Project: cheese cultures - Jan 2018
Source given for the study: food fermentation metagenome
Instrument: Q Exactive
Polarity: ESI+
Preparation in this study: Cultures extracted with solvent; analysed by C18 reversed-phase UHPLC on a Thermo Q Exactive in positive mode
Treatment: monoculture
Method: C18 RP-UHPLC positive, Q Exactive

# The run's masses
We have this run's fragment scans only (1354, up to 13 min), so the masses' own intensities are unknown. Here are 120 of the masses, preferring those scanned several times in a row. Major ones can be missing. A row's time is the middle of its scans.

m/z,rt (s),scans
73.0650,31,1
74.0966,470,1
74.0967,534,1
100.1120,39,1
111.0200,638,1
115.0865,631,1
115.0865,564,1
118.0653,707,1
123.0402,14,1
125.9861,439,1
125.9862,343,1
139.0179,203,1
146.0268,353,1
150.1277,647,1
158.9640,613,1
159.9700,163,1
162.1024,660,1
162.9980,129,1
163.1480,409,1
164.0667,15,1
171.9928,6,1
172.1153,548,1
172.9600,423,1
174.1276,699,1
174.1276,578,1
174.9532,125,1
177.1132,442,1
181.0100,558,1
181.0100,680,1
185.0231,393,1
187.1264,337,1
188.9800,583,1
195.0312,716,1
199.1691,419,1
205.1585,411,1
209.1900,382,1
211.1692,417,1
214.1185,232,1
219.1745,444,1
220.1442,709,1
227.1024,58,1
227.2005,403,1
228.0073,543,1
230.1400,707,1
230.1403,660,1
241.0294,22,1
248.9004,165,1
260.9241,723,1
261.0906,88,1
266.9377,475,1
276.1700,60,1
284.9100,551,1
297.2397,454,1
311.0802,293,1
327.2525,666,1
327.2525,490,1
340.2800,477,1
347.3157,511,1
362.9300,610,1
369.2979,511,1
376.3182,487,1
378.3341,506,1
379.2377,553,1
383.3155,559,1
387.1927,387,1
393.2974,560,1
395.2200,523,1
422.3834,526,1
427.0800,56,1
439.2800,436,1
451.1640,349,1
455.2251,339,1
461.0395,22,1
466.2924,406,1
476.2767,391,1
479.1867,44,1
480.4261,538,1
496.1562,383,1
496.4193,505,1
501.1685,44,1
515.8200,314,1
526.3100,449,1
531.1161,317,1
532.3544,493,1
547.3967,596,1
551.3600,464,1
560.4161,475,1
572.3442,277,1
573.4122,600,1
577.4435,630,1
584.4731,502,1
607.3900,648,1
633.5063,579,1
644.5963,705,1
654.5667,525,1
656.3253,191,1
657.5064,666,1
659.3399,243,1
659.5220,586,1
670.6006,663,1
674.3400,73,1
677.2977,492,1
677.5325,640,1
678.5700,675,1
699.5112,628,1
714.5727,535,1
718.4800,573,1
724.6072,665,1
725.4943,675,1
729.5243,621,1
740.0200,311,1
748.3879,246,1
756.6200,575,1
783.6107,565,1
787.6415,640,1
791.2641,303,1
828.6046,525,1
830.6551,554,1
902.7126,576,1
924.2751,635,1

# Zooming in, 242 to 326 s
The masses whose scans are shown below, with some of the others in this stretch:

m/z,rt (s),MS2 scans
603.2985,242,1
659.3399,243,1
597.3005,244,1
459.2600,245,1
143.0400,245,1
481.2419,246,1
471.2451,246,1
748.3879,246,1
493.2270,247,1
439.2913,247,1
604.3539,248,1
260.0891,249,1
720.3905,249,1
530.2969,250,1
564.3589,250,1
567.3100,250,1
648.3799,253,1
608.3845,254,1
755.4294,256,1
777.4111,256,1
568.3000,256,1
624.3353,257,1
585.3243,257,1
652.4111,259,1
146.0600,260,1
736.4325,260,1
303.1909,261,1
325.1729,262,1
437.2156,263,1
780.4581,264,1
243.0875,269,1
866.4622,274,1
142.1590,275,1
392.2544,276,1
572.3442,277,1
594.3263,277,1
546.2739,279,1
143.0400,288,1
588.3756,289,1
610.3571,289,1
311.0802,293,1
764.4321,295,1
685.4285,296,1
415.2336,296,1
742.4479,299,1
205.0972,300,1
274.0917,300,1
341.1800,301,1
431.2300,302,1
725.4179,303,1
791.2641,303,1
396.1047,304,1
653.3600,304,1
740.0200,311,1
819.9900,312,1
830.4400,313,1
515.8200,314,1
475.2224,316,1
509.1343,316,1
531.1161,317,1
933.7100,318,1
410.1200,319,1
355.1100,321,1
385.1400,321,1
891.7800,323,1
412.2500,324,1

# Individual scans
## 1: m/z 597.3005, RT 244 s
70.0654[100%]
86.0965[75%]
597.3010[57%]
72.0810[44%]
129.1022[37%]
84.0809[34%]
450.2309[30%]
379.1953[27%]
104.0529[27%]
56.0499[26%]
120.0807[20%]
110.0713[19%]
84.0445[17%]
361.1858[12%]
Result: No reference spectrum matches. No confident formula. By mass alone: 129.1022 C6H13N2O+, 120.0807 C8H10N+, 110.0713 C5H8N3+, 86.0965 C5H12N+, 84.0809 C5H10N+, 84.0445 C4H6NO+, 72.0810 C4H10N+, 70.0654 C4H8N+, 56.0499 C3H6N+. Possible markers: 120.0807 (phenylalanine immonium), 110.0713 (histidine immonium), 86.0965 (leucine or isoleucine immonium).

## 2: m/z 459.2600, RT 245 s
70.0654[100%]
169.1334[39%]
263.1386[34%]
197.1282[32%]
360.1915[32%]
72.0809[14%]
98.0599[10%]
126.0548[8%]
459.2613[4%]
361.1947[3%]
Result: C24H35N4O5+; most likely C24H34N4O5 as [M+H]+. No structure assigned. Likely class: Polypeptides.
Structure candidates for C24H34N4O5 [M+H]+, most likely first:
CC(C)C(N)C(=O)N1CCCC1C(=O)N1CCCC1C(=O)NC(Cc1ccccc1)C(=O)O (in silico): 22%
not listed: 78%
Fragment ions:
70.0654 C4H8N+
72.0809 C4H10N+
98.0599 C5H8NO+
126.0548 C6H8NO2+
169.1334 C9H17N2O+
197.1282 C10H17N2O2+
263.1386 C14H19N2O3+
360.1915 C19H26N3O4+ (C5H9NO lost)
459.2613 C24H35N4O5+ precursor

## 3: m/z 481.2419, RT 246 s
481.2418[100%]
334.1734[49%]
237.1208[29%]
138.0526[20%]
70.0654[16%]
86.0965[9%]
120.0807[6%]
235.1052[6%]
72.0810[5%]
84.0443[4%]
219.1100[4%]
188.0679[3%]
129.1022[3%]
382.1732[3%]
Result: Comes out with scan 2, and together they fit one molecule, C24H34N4O5, as [M+H]+ there and [M+Na]+ here. The ion is then C24H34N4NaO5+.
Structure candidates for C24H34N4O5 [M+Na]+, most likely first:
CC(C)C(N)C(=O)N1CCCC1C(=O)N1CCCC1C(=O)NC(Cc1ccccc1)C(=O)O (in silico): 22%
not listed: 78%
Fragment ions:
70.0654 C4H8N+
72.0810 C4H10N+
84.0443 C4H6NO+
86.0965 C5H12N+
120.0807 C8H10N+
129.1022 C6H13N2O+
138.0526 C5H9NNaO2+
188.0679 C9H11NNaO2+
219.1100 C10H16N2NaO2+
235.1052 C10H16N2NaO3+
237.1208 C10H18N2NaO3+
334.1734 C15H25N3NaO4+
382.1732 C19H25N3NaO4+ (C5H9NO lost)
481.2418 C24H34N4NaO5+ precursor

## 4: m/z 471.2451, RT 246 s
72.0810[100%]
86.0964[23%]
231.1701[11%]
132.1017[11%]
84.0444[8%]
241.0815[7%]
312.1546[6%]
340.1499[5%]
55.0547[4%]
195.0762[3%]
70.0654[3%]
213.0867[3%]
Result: The ion is C21H35N4O8+.
Fragment ions:
72.0810 C4H10N+
84.0444 C4H6NO+
86.0964 C5H12N+
132.1017 C6H14NO2+
231.1701 C11H23N2O3+
241.0815 C10H13N2O5+
312.1546 C14H22N3O5+
340.1499 C15H22N3O6+

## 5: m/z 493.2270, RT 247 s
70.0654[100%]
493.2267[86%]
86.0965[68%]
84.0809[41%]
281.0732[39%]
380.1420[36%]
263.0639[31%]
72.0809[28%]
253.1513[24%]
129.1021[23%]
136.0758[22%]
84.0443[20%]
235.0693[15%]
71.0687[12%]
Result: The ion is C21H34N4NaO8+. Another ion of the same compound would help confirm this.
Fragment ions:
70.0654 C4H8N+
72.0809 C4H10N+
84.0443 C4H6NO+
84.0809 C5H10N+
86.0965 C5H12N+
129.1021 C6H13N2O+
136.0758 C8H10NO+
235.0693 C9H12N2NaO4+
263.0639 C10H12N2NaO5+
380.1420 C15H23N3NaO7+
493.2267 C21H34N4NaO8+ precursor

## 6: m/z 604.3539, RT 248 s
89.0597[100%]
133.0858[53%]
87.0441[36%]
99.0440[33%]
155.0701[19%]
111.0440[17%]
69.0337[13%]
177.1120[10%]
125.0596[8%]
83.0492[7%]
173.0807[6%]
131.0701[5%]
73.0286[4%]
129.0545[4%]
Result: C26H54NO14+; most likely C26H50O14 as [M+NH4]+. No structure assigned.
Fragment ions:
69.0337 C4H5O+
73.0286 C3H5O2+
83.0492 C5H7O+
87.0441 C4H7O2+
89.0597 C4H9O2+
99.0440 C5H7O2+
111.0440 C6H7O2+
125.0596 C7H9O2+
129.0545 C6H9O3+
131.0701 C6H11O3+
133.0858 C6H13O3+
155.0701 C8H11O3+
173.0807 C8H13O4+
177.1120 C8H17O4+

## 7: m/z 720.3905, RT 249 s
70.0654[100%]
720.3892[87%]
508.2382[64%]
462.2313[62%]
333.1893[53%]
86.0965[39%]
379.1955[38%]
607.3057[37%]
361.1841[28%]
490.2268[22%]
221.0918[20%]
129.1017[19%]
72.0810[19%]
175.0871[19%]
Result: C32H55N7NaO10+; most likely C32H55N7O10 as [M+Na]+. No structure assigned.
Fragment ions:
70.0654 C4H8N+
72.0810 C4H10N+
86.0965 C5H12N+
129.1017 C6H13N2O+
175.0871 C10H11N2O+
221.0918 C11H13N2O3+
720.3892 C32H55N7NaO10+ precursor

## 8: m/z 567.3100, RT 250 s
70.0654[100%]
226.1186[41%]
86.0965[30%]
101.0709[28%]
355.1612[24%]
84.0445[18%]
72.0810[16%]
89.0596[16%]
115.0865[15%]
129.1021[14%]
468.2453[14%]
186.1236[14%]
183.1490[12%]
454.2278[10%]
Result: C26H43N6O8+; most likely C26H42N6O8 as [M+H]+. No structure assigned. Likely class: Carboxylic acids and derivatives.
Fragment ions:
70.0654 C4H8N+
72.0810 C4H10N+
84.0445 C4H6NO+
86.0965 C5H12N+
89.0596 C4H9O2+
101.0709 C4H9N2O+
115.0865 C5H11N2O+
129.1021 C6H13N2O+
183.1490 C10H19N2O+
186.1236 C8H16N3O2+
226.1186 C10H16N3O3+
355.1612 C15H23N4O6+
454.2278 C20H32N5O7+
468.2453 C21H34N5O7+ (C5H9NO lost)

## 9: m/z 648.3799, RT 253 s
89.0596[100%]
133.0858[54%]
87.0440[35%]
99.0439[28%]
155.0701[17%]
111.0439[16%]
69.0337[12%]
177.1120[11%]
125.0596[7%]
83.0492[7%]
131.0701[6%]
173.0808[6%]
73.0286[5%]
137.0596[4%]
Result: C28H58NO15+; most likely C28H54O15 as [M+NH4]+. No structure assigned.
Structure candidates for C28H54O15 [M+NH4]+, most likely first:
OCCOCCOCCOCCOCCOCCOC1COC2C(OCCOCCOCCOCCOCCO)COC12 (in silico): 14%
not listed: 86%
Fragment ions:
69.0337 C4H5O+
73.0286 C3H5O2+
83.0492 C5H7O+
87.0440 C4H7O2+
89.0596 C4H9O2+
99.0439 C5H7O2+
111.0439 C6H7O2+
125.0596 C7H9O2+
131.0701 C6H11O3+
133.0858 C6H13O3+
137.0596 C8H9O2+
155.0701 C8H11O3+
173.0808 C8H13O4+
177.1120 C8H17O4+

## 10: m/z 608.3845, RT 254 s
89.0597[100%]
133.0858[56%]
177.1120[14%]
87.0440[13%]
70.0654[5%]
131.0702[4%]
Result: C26H54O14, [M+NH4]+: HO-PEG13-OH or an isomer (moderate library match). OCCOCCOCCOCCOCCOCCOCCOCCOCCOCCOCCOCCOCCO.
Fragment ions:
87.0440 C4H7O2+
89.0597 C4H9O2+
133.0858 C6H13O3+
177.1120 C8H17O4+

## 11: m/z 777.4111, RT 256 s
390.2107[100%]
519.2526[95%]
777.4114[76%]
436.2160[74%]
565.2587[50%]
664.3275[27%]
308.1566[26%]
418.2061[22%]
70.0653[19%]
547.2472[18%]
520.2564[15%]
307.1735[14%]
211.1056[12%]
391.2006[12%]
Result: C34H58N8NaO11+; most likely C34H58N8O11 as [M+Na]+. No structure assigned.
Fragment ions:
70.0653 C4H8N+
777.4114 C34H58N8NaO11+ precursor

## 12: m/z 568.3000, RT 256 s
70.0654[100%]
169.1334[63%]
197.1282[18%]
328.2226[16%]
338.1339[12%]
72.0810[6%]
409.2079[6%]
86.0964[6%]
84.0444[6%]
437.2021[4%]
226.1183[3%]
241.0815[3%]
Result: C26H42N5O9+; most likely C26H41N5O9 as [M+H]+. No structure assigned. Likely class: Polypeptides.
Structure candidates for C26H41N5O9 [M+H]+, most likely first:
CC(C)CC(NC(=O)C(NC(=O)C1CCCN1C(=O)C(CCC(=O)O)NC(=O)C1CCC(=O)N1)C(C)C)C(=O)O (in silico): 12%
not listed: 88%
Fragment ions:
70.0654 C4H8N+
72.0810 C4H10N+
84.0444 C4H6NO+
86.0964 C5H12N+
169.1334 C9H17N2O+
197.1282 C10H17N2O2+
328.2226 C16H30N3O4+
338.1339 C15H20N3O6+
409.2079 C19H29N4O6+

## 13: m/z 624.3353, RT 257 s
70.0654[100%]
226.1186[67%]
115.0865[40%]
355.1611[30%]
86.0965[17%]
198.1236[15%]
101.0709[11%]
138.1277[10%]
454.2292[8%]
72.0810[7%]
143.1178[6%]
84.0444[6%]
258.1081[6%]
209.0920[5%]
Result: C28H46N7O9+; most likely C28H45N7O9 as [M+H]+. No structure assigned. Likely class: Carboxylic acids and derivatives.
Structure candidates for C28H45N7O9 [M+H]+, most likely first:
CCC(C)C1NC(=O)CNC(=O)C(C(C)C)NC(=O)C(CCC(=O)O)NC(=O)C(CCC(N)=O)NC(=O)C2CCCN2C1=O (in silico): 12%
not listed: 88%
Fragment ions:
70.0654 C4H8N+
72.0810 C4H10N+
84.0444 C4H6NO+
86.0965 C5H12N+
101.0709 C4H9N2O+
115.0865 C5H11N2O+
138.1277 C9H16N+
143.1178 C7H15N2O+
198.1236 C9H16N3O2+
209.0920 C10H13N2O3+
226.1186 C10H16N3O3+
258.1081 C10H16N3O5+
355.1611 C15H23N4O6+
454.2292 C20H32N5O7+

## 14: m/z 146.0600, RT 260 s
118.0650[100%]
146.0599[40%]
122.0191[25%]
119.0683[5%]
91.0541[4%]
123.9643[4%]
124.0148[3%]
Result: The ion is C9H8NO+. Likely class: Indoles and derivatives.
Fragment ions:
91.0541 C7H7+ (C2HNO lost)
118.0650 C8H8N+ (CO lost)
146.0599 C9H8NO+ precursor

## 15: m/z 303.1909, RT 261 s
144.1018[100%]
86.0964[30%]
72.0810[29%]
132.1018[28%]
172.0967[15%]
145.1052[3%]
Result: C14H27N2O5+; most likely C14H26N2O5 as [M+H]+. No structure assigned.
Fragment ions:
72.0810 C4H10N+
86.0964 C5H12N+
132.1018 C6H14NO2+
144.1018 C7H14NO2+
172.0967 C8H14NO3+

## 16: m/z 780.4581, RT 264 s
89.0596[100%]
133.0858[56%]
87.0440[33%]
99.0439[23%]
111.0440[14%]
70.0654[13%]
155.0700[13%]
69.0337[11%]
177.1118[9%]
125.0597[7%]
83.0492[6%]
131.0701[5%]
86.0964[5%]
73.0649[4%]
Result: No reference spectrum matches. No confident formula. By mass alone: 155.0700 C8H11O3+, 133.0858 C6H13O3+, 131.0701 C6H11O3+, 125.0597 C7H9O2+, 111.0440 C6H7O2+, 99.0439 C5H7O2+, 89.0596 C4H9O2+, 87.0440 C4H7O2+, 86.0964 C5H12N+, 83.0492 C5H7O+, 70.0654 C4H8N+, 69.0337 C4H5O+. Possible markers: 133.0858 (polyethylene glycol unit), 89.0596 (polyethylene glycol unit).

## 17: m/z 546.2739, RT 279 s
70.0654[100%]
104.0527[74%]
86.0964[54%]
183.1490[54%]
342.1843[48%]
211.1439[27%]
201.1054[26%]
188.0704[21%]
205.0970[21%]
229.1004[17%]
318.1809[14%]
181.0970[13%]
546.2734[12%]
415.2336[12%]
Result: C27H40N5O5S+; most likely C27H39N5O5S as [M+H]+. No structure assigned.
Structure candidates for C27H39N5O5S [M+H]+, most likely first:
CSCCC(N)C(=O)N1CCCC1C(=O)NC(CC(C)C)C(=O)NC(Cc1c[nH]c2ccccc12)C(=O)O (in silico): 8%
CCC(C)C(NC(=O)C1CCCN1C(=O)C(N)CCSC)C(=O)NC(Cc1c[nH]c2ccccc12)C(=O)O (in silico): 6%
not listed: 86%
Fragment ions:
70.0654 C4H8N+
86.0964 C5H12N+
104.0527 C4H10NS+
181.0970 C9H13N2O2+
183.1490 C10H19N2O+
188.0704 C11H10NO2+
201.1054 C9H17N2OS+
205.0970 C11H13N2O2+
211.1439 C11H19N2O2+
318.1809 C17H24N3O3+
415.2336 C22H31N4O4+
546.2734 C27H40N5O5S+ precursor

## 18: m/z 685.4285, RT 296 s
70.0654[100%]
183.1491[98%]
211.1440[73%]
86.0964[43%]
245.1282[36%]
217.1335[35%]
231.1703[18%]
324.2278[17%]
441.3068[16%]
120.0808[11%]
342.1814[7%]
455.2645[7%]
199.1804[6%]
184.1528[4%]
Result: C36H57N6O7+; most likely C36H56N6O7 as [M+H]+. No structure assigned. Likely class: Polypeptides.
Fragment ions:
70.0654 C4H8N+
86.0964 C5H12N+
120.0808 C8H10N+
183.1491 C10H19N2O+
199.1804 C11H23N2O+
211.1440 C11H19N2O2+
217.1335 C13H17N2O+
231.1703 C11H23N2O3+
245.1282 C14H17N2O2+
324.2278 C17H30N3O3+
342.1814 C19H24N3O3+
441.3068 C22H41N4O5+
455.2645 C25H35N4O4+

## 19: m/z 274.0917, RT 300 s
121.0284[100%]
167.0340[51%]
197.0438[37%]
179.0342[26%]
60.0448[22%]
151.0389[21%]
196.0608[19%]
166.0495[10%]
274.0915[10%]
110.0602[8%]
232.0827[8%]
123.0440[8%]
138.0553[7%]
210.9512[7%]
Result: The ion is C11H16NO7+.
Fragment ions:
60.0448 C2H6NO+
110.0602 C6H8NO+
121.0284 C7H5O2+
123.0440 C7H7O2+
138.0553 C7H8NO2+
151.0389 C8H7O3+
166.0495 C8H8NO3+
167.0340 C8H7O4+
179.0342 C9H7O4+
196.0608 C9H10NO4+ (C2H6O3 lost)
197.0438 C9H9O5+ (C2H7NO2 lost)
274.0915 C11H16NO7+ precursor

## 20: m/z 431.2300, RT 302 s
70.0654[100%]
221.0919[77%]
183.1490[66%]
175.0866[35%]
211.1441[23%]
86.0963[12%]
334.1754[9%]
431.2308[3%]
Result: C22H31N4O5+; most likely C22H30N4O5 as [M+H]+. No structure assigned. Likely class: Carboxylic acids and derivatives.
Fragment ions:
70.0654 C4H8N+
86.0963 C5H12N+
175.0866 C10H11N2O+
183.1490 C10H19N2O+
211.1441 C11H19N2O2+
221.0919 C11H13N2O3+
334.1754 C17H24N3O4+ (C5H7NO lost)
431.2308 C22H31N4O5+ precursor

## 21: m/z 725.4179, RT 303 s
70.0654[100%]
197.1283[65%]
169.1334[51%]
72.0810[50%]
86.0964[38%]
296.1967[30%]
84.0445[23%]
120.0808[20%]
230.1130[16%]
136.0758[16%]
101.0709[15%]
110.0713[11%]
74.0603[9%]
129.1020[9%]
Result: C33H57N8O10+; most likely C33H56N8O10 as [M+H]+. No structure assigned.
Fragment ions:
70.0654 C4H8N+
72.0810 C4H10N+
74.0603 C3H8NO+
84.0445 C4H6NO+
86.0964 C5H12N+
101.0709 C4H9N2O+
110.0713 C5H8N3+
120.0808 C8H10N+
129.1020 C6H13N2O+
136.0758 C8H10NO+
169.1334 C9H17N2O+
197.1283 C10H17N2O2+
230.1130 C9H16N3O4+
296.1967 C15H26N3O3+

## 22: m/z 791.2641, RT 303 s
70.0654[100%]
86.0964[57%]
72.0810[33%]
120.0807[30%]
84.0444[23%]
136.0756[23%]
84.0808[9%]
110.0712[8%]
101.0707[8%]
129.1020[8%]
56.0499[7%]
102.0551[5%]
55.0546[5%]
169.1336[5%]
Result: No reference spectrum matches. No confident formula. By mass alone: 136.0756 C8H10NO+, 129.1020 C6H13N2O+, 120.0807 C8H10N+, 110.0712 C5H8N3+, 102.0551 C4H8NO2+, 101.0707 C4H9N2O+, 86.0964 C5H12N+, 84.0808 C5H10N+, 84.0444 C4H6NO+, 72.0810 C4H10N+, 70.0654 C4H8N+, 56.0499 C3H6N+, 55.0546 C4H7+. Possible markers: 136.0756 (tyrosine immonium), 120.0807 (phenylalanine immonium), 86.0964 (leucine or isoleucine immonium).

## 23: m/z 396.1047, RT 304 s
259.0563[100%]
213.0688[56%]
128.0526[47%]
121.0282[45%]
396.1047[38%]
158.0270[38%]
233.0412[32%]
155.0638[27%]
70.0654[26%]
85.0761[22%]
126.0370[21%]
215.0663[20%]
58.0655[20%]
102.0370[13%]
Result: C17H22N3O4S2+; most likely C17H21N3O4S2 as [M+H]+. No structure assigned.
Fragment ions:
58.0655 C3H8N+
70.0654 C4H8N+
85.0761 C4H9N2+
102.0370 C4H8NS+
121.0282 C7H5O2+
126.0370 C6H8NS+
128.0526 C6H10NS+
155.0638 C7H11N2S+
158.0270 C6H8NO2S+
213.0688 C9H13N2O2S+
215.0663 C9H15N2S2+
259.0563 C10H15N2O2S2+
396.1047 C17H22N3O4S2+ precursor

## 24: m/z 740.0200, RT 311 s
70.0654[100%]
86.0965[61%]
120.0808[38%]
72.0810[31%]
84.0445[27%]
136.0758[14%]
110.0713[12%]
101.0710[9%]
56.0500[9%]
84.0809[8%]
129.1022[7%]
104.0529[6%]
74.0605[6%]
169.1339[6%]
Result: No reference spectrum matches. No confident formula. By mass alone: 169.1339 C9H17N2O+, 136.0758 C8H10NO+, 129.1022 C6H13N2O+, 120.0808 C8H10N+, 110.0713 C5H8N3+, 101.0710 C4H9N2O+, 86.0965 C5H12N+, 84.0809 C5H10N+, 84.0445 C4H6NO+, 74.0605 C3H8NO+, 72.0810 C4H10N+, 70.0654 C4H8N+, 56.0500 C3H6N+. Possible markers: 120.0808 (phenylalanine immonium), 86.0965 (leucine or isoleucine immonium), 84.0445 (glutamate or glutamine fragment).

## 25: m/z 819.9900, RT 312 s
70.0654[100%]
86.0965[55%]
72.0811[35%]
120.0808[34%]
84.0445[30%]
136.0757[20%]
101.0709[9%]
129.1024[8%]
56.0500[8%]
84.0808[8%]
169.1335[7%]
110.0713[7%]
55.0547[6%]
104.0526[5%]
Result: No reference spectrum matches. No confident formula. By mass alone: 169.1335 C9H17N2O+, 136.0757 C8H10NO+, 129.1024 C6H13N2O+, 120.0808 C8H10N+, 110.0713 C5H8N3+, 101.0709 C4H9N2O+, 86.0965 C5H12N+, 84.0808 C5H10N+, 84.0445 C4H6NO+, 72.0811 C4H10N+, 70.0654 C4H8N+, 56.0500 C3H6N+, 55.0547 C4H7+. Possible markers: 136.0757 (tyrosine immonium), 120.0808 (phenylalanine immonium), 86.0965 (leucine or isoleucine immonium).

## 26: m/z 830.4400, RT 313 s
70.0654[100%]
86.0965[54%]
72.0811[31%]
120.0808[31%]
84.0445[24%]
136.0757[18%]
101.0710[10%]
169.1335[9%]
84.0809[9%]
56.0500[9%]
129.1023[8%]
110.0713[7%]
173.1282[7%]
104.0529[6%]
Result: Ion formula probably C39H60N9O11+.
Fragment ions:
56.0500 C3H6N+
70.0654 C4H8N+
72.0811 C4H10N+
84.0445 C4H6NO+
84.0809 C5H10N+
86.0965 C5H12N+
101.0710 C4H9N2O+
110.0713 C5H8N3+
120.0808 C8H10N+
129.1023 C6H13N2O+
136.0757 C8H10NO+
169.1335 C9H17N2O+
173.1282 C8H17N2O2+

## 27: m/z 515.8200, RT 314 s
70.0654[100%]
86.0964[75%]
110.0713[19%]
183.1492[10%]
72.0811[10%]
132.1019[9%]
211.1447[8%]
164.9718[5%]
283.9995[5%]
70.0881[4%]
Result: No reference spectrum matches. No confident formula. By mass alone: 132.1019 C6H14NO2+, 110.0713 C5H8N3+, 86.0964 C5H12N+, 72.0811 C4H10N+, 70.0654 C4H8N+. Possible markers: 110.0713 (histidine immonium), 86.0964 (leucine or isoleucine immonium), 70.0654 (proline immonium).

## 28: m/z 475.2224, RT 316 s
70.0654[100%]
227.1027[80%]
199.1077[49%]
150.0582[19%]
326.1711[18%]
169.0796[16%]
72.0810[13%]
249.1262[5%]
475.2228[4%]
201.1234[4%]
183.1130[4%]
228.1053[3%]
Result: C20H35N4O7S+; most likely C20H34N4O7S as [M+H]+. No structure assigned. Likely class: Polypeptides.
Structure candidates for C20H34N4O7S [M+H]+, most likely first:
CSCCC(NC(=O)C(NC(=O)C(CCC(=O)O)NC(=O)C1CCCN1)C(C)C)C(=O)O (in silico): 21%
not listed: 79%
Fragment ions:
70.0654 C4H8N+
72.0810 C4H10N+
150.0582 C5H12NO2S+
169.0796 C8H13N2S+
183.1130 C9H15N2O2+
199.1077 C9H15N2O3+
201.1234 C9H17N2O3+
227.1027 C10H15N2O4+
326.1711 C15H24N3O5+
475.2228 C20H35N4O7S+ precursor

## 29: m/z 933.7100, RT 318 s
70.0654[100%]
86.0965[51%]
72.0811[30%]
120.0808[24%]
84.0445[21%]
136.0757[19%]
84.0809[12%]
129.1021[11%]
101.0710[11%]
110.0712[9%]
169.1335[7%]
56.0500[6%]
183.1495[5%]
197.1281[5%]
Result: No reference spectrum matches. No confident formula. By mass alone: 169.1335 C9H17N2O+, 136.0757 C8H10NO+, 129.1021 C6H13N2O+, 120.0808 C8H10N+, 110.0712 C5H8N3+, 101.0710 C4H9N2O+, 86.0965 C5H12N+, 84.0809 C5H10N+, 84.0445 C4H6NO+, 72.0811 C4H10N+, 70.0654 C4H8N+, 56.0500 C3H6N+. Possible markers: 136.0757 (tyrosine immonium), 120.0808 (phenylalanine immonium), 86.0965 (leucine or isoleucine immonium).

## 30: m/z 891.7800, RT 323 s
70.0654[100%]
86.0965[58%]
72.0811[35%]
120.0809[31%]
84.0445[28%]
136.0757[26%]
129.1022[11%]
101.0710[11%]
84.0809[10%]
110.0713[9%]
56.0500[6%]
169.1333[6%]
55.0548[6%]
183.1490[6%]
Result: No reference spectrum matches. No confident formula. By mass alone: 136.0757 C8H10NO+, 129.1022 C6H13N2O+, 120.0809 C8H10N+, 110.0713 C5H8N3+, 101.0710 C4H9N2O+, 86.0965 C5H12N+, 84.0809 C5H10N+, 84.0445 C4H6NO+, 72.0811 C4H10N+, 70.0654 C4H8N+, 56.0500 C3H6N+, 55.0548 C4H7+. Possible markers: 136.0757 (tyrosine immonium), 120.0809 (phenylalanine immonium), 86.0965 (leucine or isoleucine immonium).

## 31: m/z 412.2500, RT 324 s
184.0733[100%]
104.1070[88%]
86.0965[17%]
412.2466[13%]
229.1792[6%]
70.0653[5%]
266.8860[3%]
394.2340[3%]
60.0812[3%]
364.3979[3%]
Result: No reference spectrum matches. Tentative formulas, best first: C22H38NO4S+, score 0.37. By mass alone: 104.1070 C5H14NO+, 86.0965 C5H12N+. Possible markers: 104.1070 (choline).

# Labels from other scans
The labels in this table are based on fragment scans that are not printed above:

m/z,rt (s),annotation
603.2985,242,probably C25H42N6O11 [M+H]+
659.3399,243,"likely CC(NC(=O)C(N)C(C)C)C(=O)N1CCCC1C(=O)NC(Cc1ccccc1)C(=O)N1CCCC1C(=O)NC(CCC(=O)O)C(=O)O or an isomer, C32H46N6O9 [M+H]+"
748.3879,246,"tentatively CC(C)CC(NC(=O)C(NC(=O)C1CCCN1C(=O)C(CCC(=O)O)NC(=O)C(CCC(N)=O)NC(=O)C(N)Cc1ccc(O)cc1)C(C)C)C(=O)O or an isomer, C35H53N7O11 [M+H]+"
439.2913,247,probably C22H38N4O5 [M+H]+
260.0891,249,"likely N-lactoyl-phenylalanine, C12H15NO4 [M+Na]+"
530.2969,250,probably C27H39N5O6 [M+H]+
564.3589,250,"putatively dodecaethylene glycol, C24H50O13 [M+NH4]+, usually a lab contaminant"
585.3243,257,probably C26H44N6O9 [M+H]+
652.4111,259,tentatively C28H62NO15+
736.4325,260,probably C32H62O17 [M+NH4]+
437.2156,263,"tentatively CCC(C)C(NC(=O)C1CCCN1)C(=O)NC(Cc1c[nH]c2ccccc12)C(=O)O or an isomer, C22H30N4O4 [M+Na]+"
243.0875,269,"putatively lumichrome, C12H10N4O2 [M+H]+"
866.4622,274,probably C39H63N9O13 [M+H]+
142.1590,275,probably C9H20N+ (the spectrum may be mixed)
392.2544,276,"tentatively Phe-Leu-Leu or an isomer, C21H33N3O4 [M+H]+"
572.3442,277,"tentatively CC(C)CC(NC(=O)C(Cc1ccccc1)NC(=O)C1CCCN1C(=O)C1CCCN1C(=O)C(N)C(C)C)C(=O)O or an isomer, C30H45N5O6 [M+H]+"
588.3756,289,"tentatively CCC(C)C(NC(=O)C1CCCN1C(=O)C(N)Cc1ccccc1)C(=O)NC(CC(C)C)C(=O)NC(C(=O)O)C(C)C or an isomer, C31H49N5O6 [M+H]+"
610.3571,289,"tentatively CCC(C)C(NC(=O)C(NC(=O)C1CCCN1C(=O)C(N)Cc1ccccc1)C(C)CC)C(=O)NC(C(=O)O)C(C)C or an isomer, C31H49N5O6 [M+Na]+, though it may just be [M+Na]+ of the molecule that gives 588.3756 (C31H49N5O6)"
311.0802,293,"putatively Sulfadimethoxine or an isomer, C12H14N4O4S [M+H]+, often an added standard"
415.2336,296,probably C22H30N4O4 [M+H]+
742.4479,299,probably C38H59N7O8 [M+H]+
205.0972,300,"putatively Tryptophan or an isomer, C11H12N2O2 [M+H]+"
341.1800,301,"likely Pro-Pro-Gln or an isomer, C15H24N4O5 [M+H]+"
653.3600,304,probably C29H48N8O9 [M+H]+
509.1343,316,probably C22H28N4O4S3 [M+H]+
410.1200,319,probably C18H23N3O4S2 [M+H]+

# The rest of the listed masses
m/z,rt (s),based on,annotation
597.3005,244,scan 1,no label
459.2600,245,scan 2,probably C24H34N4O5 [M+H]+
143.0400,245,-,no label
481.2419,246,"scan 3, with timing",probably [M+Na]+ of the molecule that gives 459.2600 (C24H34N4O5)
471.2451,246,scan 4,C21H35N4O8+
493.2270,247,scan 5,probably C21H34N4NaO8+
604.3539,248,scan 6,probably C26H50O14 [M+NH4]+
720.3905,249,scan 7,probably C32H55N7O10 [M+Na]+
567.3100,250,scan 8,probably C26H42N6O8 [M+H]+
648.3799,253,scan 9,probably C28H54O15 [M+NH4]+
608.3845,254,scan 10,"tentatively HO-PEG13-OH or an isomer, C26H54O14 [M+NH4]+, usually a lab contaminant"
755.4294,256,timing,probably [M+H]+ of the molecule that gives 777.4111 (C34H58N8O11)
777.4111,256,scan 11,probably C34H58N8O11 [M+Na]+
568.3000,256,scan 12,probably C26H41N5O9 [M+H]+
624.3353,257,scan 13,probably C28H45N7O9 [M+H]+
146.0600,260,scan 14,C9H8NO+
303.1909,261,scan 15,probably C14H26N2O5 [M+H]+
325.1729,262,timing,probably [M+Na]+ of the molecule that gives 303.1909 (C14H26N2O5)
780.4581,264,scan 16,no label
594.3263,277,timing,probably [M+Na]+ of the molecule that gives 572.3442 (C30H45N5O6)
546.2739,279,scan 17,probably C27H39N5O5S [M+H]+
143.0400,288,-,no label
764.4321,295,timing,probably [M+Na]+ of the molecule that gives 742.4479 (C38H59N7O8)
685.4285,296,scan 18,probably C36H56N6O7 [M+H]+
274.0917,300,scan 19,C11H16NO7+
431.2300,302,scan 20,probably C22H30N4O5 [M+H]+
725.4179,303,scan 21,probably C33H56N8O10 [M+H]+
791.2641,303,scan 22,no label
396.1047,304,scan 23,probably C17H21N3O4S2 [M+H]+
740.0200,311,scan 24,no label
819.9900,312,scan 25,no label
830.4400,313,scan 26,tentatively C39H60N9O11+
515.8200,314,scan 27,no label
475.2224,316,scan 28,probably C20H34N4O7S [M+H]+
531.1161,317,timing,probably [M+Na]+ of the molecule that gives 509.1343 (C22H28N4O4S3)
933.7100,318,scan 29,no label
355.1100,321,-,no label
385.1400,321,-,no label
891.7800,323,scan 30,no label
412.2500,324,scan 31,no label

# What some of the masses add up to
- At 245 s, 2 masses probably come from one molecule, C24H34N4O5: 459.2600 [M+H]+ and 481.2419 [M+Na]+.
- At 256 s, 2 masses probably come from one molecule, C34H58N8O11: 777.4111 [M+Na]+ and 755.4294 [M+H]+.
- At 261 s, 2 masses probably come from one molecule, C14H26N2O5: 303.1909 [M+H]+ and 325.1729 [M+Na]+.
- At 277 s, 2 masses probably come from one molecule, tentatively CC(C)CC(NC(=O)C(Cc1ccccc1)NC(=O)C1CCCN1C(=O)C1CCCN1C(=O)C(N)C(C)C)C(=O)O or an isomer (C30H45N5O6): 572.3442 [M+H]+ and 594.3263 [M+Na]+.
- At 299 s, 2 masses probably come from one molecule, C38H59N7O8: 742.4479 [M+H]+ and 764.4321 [M+Na]+.
- At 316 s, 2 masses probably come from one molecule, C22H28N4O4S3: 509.1343 [M+H]+ and 531.1161 [M+Na]+.